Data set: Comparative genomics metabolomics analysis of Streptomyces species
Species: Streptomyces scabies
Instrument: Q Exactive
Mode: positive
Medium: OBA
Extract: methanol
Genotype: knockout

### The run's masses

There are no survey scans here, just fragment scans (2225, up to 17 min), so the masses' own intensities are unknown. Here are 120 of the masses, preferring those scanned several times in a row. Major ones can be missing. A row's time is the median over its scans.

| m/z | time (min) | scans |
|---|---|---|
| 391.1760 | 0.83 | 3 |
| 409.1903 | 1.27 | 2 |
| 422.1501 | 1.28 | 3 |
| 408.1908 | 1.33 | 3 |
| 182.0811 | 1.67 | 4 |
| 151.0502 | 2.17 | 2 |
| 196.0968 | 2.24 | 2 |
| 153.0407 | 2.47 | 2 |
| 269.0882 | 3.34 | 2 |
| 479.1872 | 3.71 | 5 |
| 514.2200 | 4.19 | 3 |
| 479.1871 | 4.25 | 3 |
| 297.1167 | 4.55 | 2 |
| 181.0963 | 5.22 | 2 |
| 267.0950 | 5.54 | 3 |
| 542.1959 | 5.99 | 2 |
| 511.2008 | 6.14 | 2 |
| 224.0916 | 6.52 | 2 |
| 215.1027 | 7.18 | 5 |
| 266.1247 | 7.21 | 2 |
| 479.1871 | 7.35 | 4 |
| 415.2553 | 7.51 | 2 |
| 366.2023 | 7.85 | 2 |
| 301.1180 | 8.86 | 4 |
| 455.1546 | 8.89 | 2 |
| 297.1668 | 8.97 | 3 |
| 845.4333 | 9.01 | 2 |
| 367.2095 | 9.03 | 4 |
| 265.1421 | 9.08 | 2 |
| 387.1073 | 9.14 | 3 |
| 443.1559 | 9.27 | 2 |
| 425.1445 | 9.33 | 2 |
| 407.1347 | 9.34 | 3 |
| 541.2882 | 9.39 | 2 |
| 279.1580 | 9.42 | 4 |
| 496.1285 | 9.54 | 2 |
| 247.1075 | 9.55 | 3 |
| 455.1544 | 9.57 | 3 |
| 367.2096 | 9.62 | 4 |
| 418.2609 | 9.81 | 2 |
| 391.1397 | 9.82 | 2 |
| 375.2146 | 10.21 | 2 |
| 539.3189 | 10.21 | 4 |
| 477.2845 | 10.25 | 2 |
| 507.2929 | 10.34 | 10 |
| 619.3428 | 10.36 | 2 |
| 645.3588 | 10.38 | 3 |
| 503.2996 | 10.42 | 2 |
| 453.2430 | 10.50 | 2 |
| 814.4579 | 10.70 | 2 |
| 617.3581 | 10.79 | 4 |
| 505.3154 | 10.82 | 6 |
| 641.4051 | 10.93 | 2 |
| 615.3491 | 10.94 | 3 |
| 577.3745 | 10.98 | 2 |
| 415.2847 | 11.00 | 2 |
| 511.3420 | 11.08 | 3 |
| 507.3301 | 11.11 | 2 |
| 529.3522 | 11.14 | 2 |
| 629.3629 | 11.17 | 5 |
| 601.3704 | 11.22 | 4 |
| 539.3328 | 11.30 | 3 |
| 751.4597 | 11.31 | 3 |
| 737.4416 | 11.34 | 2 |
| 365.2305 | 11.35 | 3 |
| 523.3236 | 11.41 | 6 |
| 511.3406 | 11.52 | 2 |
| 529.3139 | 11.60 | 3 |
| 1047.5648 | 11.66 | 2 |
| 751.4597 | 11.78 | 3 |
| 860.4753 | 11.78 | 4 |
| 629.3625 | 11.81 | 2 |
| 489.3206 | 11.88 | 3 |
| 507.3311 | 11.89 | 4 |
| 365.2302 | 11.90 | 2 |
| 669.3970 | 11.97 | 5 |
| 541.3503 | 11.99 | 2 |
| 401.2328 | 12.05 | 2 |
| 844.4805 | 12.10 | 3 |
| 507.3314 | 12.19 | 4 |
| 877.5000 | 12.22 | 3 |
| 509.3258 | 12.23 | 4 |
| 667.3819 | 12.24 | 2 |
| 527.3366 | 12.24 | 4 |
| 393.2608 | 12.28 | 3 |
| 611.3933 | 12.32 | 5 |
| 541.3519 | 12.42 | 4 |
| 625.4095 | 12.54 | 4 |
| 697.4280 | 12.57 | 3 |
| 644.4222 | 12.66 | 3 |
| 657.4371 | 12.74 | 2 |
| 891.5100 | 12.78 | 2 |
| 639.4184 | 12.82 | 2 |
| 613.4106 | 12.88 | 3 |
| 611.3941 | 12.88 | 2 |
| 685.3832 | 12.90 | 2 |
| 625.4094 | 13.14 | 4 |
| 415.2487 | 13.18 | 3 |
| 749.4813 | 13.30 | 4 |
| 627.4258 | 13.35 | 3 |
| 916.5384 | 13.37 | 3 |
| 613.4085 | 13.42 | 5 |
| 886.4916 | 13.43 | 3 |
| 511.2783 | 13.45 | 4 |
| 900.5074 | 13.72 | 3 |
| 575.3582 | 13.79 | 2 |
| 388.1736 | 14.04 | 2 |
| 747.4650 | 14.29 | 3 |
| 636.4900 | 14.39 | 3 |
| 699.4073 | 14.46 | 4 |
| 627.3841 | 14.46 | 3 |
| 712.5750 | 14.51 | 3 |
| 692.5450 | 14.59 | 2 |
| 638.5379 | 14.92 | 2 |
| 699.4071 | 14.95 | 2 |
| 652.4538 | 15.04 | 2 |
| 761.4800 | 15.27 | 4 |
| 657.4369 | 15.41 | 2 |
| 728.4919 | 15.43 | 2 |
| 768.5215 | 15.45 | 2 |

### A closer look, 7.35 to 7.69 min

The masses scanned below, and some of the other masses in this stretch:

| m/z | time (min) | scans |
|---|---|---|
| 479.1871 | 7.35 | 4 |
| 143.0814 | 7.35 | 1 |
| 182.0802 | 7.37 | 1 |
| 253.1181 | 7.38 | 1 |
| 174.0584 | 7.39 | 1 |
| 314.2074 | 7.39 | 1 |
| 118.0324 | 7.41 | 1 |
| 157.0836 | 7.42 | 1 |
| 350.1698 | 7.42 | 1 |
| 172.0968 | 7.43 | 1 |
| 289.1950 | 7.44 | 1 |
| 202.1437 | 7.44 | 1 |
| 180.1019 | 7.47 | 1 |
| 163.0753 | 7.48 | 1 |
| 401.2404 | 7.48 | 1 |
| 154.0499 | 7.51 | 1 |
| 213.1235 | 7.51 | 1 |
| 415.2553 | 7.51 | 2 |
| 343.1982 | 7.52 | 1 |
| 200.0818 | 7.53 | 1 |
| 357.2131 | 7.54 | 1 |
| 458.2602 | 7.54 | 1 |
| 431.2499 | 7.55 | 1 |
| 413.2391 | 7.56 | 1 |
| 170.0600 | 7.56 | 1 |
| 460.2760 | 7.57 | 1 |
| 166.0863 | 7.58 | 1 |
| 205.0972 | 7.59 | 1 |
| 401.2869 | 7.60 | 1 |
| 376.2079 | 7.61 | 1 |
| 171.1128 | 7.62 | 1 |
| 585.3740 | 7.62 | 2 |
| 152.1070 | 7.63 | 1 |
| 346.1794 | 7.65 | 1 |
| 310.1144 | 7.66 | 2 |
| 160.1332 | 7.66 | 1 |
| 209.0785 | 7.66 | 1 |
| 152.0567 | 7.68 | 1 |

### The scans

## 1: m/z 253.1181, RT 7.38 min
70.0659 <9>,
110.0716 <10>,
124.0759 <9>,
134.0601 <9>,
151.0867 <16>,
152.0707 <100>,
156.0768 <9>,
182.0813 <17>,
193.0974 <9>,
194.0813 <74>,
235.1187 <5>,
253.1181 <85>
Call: Ion C12H17N2O4+, likely [M+H]+ of C12H16N2O4; structure open. Estimated probability 0.96. Likely class: Pyridines and derivatives.
Ranked candidates for C12H16N2O4 [M+H]+: CC(=O)NCc1c(COC(C)=O)cnc(C)c1O (in silico): 0.20; CC(=O)NCc1c(CO)cnc(C)c1OC(C)=O: 0.03; not listed: 0.77

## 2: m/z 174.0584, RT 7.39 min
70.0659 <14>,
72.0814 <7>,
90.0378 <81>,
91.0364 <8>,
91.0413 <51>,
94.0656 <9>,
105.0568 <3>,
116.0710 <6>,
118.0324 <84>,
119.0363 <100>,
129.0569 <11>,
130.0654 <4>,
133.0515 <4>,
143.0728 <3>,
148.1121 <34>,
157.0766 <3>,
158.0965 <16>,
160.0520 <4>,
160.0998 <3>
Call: Best ion formula, uncertain: C7H12NO2S+. Estimated probability 0.58.
Ranked candidates for C7H11NO2S [M+H]+: Thiolactone B4, CCC(=O)NC1CCSC1=O: 0.38; not listed: 0.62

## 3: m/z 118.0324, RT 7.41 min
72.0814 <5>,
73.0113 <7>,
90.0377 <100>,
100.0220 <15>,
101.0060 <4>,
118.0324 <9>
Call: Ion C4H8NOS+, likely [M+H]+ of C4H7NOS; structure open. Estimated probability 1.00.
Ranked candidates: homocysteine thiolactone, NC1CCSC1=O as [M+H]+: 0.11; Homocysteine, NC(CCS)C(=O)O as [M+H-H2O]+: 0.04; not listed: 0.85

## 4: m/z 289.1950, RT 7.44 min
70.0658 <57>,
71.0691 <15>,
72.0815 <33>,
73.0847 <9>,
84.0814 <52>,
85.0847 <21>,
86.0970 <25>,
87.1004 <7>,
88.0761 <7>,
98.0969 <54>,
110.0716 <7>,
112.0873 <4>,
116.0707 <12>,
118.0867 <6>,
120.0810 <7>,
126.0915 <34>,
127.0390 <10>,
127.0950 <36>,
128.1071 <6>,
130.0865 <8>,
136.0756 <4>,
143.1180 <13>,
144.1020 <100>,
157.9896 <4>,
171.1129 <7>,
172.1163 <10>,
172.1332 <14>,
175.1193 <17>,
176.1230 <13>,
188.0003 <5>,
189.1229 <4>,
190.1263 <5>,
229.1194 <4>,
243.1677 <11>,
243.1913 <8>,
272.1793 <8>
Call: Best ion formula, uncertain: C13H26N3O4+. The selected precursor is its M+1 isotope peak. Estimated probability 0.59.

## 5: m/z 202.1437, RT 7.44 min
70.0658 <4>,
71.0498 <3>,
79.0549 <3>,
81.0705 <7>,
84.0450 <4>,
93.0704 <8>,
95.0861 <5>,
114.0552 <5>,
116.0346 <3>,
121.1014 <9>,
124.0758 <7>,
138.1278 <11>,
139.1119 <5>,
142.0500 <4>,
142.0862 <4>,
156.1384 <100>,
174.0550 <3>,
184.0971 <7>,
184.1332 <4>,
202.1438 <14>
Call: Ion C10H20NO3+, likely [M+H]+ of C10H19NO3; structure open. Estimated probability 0.96. Likely class: Carboxylic acids and derivatives.
Ranked candidates for C10H19NO3 [M+H]+: 2-amino-8-oxodecanoic acid, CCC(=O)CCCCCC(N)C(=O)O: 0.08; 2-amino-9-oxodecanoic acid, CC(=O)CCCCCCC(N)C(=O)O (in silico): 0.04; 2-amino-10-oxodecanoic acid, NC(CCCCCCCC=O)C(=O)O: 0.04; not listed: 0.84

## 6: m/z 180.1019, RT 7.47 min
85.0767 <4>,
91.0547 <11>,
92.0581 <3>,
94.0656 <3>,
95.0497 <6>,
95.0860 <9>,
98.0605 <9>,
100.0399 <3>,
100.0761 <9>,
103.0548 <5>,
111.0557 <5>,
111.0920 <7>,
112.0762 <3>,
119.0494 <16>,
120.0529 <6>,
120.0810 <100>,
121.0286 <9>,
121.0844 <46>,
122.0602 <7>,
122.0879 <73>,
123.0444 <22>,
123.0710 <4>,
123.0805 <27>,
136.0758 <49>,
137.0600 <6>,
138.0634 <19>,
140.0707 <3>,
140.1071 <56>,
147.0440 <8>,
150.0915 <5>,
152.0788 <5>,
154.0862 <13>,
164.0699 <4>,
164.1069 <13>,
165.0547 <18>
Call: Ion C10H14NO2+, likely [M+H]+ of C10H13NO2; structure open. Estimated probability 0.93.

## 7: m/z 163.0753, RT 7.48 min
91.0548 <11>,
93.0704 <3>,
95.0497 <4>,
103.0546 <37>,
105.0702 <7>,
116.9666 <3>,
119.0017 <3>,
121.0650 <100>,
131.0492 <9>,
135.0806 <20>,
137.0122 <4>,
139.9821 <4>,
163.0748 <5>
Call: Ion formula C10H11O2+; adduct and structure open. Estimated probability 1.00.

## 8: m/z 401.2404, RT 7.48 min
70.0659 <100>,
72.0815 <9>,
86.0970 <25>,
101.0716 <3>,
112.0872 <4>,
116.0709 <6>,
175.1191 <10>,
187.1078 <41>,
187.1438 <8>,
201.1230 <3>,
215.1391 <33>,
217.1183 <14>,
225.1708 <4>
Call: Ion C18H33N4O6+, likely [M+H]+ of C18H32N4O6; structure open. Estimated probability 0.96. Likely class: Polypeptides.
Ranked candidates for C18H32N4O6 [M+H]+: CC(C)CC(N)C(=O)NC(C(=O)N1CCCC1C(=O)NC(C)C(=O)O)C(C)O (in silico): 0.07; CCC(C)C(N)C(=O)NC(C(=O)N1CCCC1C(=O)NC(C)C(=O)O)C(C)O (in silico): 0.03; not listed: 0.90

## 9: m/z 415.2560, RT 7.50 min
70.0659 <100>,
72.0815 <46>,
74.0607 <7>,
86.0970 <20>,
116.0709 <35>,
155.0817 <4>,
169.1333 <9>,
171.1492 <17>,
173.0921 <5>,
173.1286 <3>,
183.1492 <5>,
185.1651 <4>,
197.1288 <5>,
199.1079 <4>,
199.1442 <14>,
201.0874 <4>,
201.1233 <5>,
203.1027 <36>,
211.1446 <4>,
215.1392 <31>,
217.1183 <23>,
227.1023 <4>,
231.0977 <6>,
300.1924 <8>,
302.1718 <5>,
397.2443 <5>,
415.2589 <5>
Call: Ion C19H35N4O6+, likely [M+H]+ of C19H34N4O6; structure open. Estimated probability 0.94.

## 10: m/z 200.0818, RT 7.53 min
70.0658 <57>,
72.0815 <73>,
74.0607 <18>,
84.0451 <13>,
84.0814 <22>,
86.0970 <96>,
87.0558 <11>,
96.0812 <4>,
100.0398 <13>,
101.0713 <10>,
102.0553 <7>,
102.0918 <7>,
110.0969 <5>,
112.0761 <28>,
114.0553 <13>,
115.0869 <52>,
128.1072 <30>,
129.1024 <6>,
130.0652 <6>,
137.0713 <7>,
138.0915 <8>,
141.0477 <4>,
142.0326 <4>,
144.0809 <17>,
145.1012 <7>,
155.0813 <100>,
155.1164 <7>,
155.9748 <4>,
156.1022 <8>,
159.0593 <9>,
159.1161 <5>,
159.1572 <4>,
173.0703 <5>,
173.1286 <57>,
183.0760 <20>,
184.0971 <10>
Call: Fragments with one fitting formula: 145.1012 C11H13+, 144.0809 C10H10N+, 130.0652 C9H8N+, 84.0814 C5H10N+. Often a marker: 84.0814 (lysine or pipecolate immonium); isomers are possible.

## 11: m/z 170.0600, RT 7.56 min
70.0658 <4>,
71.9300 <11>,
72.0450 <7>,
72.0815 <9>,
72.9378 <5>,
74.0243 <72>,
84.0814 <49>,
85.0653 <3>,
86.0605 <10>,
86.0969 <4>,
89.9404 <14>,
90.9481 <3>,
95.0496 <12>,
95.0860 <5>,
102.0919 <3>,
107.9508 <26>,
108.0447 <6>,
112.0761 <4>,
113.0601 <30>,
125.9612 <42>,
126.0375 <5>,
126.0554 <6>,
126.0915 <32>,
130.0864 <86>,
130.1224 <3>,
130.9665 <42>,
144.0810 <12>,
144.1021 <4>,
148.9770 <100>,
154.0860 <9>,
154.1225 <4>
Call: Best ion formula, uncertain: C11H8NO+. May be an in-source fragment. Some main peaks are unassigned, so the spectrum may be mixed.

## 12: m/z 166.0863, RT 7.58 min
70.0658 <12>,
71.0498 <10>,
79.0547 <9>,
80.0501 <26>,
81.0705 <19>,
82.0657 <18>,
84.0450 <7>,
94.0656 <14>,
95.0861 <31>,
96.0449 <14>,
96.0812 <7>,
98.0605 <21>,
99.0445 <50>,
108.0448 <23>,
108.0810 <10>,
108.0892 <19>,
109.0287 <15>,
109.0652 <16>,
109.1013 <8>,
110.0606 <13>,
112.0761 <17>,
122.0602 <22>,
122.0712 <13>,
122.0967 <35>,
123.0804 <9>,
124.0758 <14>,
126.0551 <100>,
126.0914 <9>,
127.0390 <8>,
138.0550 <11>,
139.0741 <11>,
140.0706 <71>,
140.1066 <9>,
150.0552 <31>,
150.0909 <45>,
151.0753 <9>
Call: Ion formula C9H12NO2+; adduct and structure open. Estimated probability 1.00.

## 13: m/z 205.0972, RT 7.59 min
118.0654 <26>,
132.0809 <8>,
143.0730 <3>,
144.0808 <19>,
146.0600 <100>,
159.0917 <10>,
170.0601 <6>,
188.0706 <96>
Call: C11H12N2O2, seen as [M+H]+. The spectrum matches Tryptophan, NC(Cc1c[nH]c2ccccc12)C(=O)O (MSI level 2). The isomer O=C(O)CNCc1c[nH]c2ccccc12 fits about as well. Compound class: Organoheterocyclic compounds / Indoles and derivatives.

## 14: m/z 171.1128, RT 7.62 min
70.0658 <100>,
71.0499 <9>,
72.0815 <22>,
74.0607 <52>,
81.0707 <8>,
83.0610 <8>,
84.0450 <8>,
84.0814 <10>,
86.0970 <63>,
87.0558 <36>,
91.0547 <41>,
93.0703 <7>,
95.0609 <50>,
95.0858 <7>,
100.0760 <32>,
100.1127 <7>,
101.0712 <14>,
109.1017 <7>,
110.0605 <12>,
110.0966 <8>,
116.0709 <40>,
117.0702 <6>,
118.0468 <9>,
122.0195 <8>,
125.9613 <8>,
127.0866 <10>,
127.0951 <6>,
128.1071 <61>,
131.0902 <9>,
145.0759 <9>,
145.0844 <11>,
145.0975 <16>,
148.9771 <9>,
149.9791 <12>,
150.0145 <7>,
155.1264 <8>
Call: Ion formula C8H15N2O2+; adduct and structure open. Estimated probability 0.99.

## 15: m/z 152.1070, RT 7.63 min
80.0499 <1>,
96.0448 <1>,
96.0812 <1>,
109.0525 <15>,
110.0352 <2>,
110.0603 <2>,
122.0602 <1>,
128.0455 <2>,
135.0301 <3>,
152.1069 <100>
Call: Ion C9H14NO+, likely [M+H]+ of C9H13NO; structure open. Estimated probability 0.94.

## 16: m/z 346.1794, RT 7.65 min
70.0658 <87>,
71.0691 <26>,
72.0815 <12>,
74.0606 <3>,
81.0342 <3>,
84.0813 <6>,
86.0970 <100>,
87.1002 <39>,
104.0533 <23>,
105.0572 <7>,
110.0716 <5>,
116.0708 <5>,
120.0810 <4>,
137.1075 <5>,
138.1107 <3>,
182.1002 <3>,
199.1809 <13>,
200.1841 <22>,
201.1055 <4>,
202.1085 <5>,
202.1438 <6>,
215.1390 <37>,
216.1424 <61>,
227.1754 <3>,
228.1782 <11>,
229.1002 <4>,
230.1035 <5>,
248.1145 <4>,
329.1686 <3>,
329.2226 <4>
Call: Ion C15H28N3O4S+, likely [M+H]+ of C15H27N3O4S; structure open. Estimated probability 0.93.

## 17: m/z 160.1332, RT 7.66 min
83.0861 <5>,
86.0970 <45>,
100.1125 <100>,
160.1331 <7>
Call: Ion formula C8H18NO2+; adduct and structure open. Estimated probability 1.00. Likely class: Carboxylic acids and derivatives.

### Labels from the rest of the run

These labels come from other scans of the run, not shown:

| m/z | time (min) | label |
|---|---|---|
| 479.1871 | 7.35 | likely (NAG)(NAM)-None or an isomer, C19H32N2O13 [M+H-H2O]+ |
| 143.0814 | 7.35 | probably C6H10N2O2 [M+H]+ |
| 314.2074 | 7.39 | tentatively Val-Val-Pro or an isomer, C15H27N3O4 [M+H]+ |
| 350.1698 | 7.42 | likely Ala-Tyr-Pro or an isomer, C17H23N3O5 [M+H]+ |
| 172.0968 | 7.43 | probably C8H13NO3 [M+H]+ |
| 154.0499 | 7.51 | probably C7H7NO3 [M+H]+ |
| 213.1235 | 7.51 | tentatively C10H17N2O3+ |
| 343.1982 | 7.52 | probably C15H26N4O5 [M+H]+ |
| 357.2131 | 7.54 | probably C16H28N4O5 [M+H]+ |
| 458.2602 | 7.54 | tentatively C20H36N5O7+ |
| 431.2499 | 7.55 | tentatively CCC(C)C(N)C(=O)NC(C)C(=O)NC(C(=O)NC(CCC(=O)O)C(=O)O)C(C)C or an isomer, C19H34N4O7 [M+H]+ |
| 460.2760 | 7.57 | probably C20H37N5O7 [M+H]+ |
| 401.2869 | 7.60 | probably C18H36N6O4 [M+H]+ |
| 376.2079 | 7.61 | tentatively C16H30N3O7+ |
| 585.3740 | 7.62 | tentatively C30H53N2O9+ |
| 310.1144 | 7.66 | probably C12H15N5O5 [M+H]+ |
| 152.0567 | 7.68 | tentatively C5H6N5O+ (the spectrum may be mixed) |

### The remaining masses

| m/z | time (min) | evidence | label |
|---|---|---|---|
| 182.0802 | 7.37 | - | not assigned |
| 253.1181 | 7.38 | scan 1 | probably C12H16N2O4 [M+H]+ |
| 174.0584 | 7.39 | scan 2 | tentatively C7H12NO2S+ |
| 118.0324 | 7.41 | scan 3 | probably C4H7NOS [M+H]+ |
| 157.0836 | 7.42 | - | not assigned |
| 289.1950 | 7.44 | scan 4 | perhaps an isotope peak of C13H26N3O4+ |
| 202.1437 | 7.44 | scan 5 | probably C10H19NO3 [M+H]+ |
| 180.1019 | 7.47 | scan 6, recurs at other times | probably C10H13NO2 [M+H]+ (perhaps background, or a peak's tail) |
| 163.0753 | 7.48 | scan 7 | C10H11O2+ |
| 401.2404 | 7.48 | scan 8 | probably C18H32N4O6 [M+H]+ |
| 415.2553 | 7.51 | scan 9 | probably C19H34N4O6 [M+H]+ |
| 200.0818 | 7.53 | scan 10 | not assigned |
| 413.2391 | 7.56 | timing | probably [M+H-H2O]+ of the molecule that gives 431.2499 (C19H34N4O7) |
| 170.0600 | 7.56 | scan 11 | tentatively C11H8NO+ (the spectrum may be mixed) |
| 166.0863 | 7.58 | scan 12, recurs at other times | C9H12NO2+ (perhaps background, or a peak's tail) |
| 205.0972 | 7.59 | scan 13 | putatively Tryptophan or an isomer, C11H12N2O2 [M+H]+ |
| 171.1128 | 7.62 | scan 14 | C8H15N2O2+ |
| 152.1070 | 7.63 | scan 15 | probably C9H13NO [M+H]+ |
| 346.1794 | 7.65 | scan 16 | probably C15H27N3O4S [M+H]+ |
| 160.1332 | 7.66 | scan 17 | C8H18NO2+ |
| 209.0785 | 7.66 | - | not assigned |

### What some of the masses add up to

- At 7.55 min, 2 masses probably come from one molecule, tentatively CCC(C)C(N)C(=O)NC(C)C(=O)NC(C(=O)NC(CCC(=O)O)C(=O)O)C(C)C or an isomer (C19H34N4O7): 431.2499 [M+H]+ and 413.2391 [M+H-H2O]+.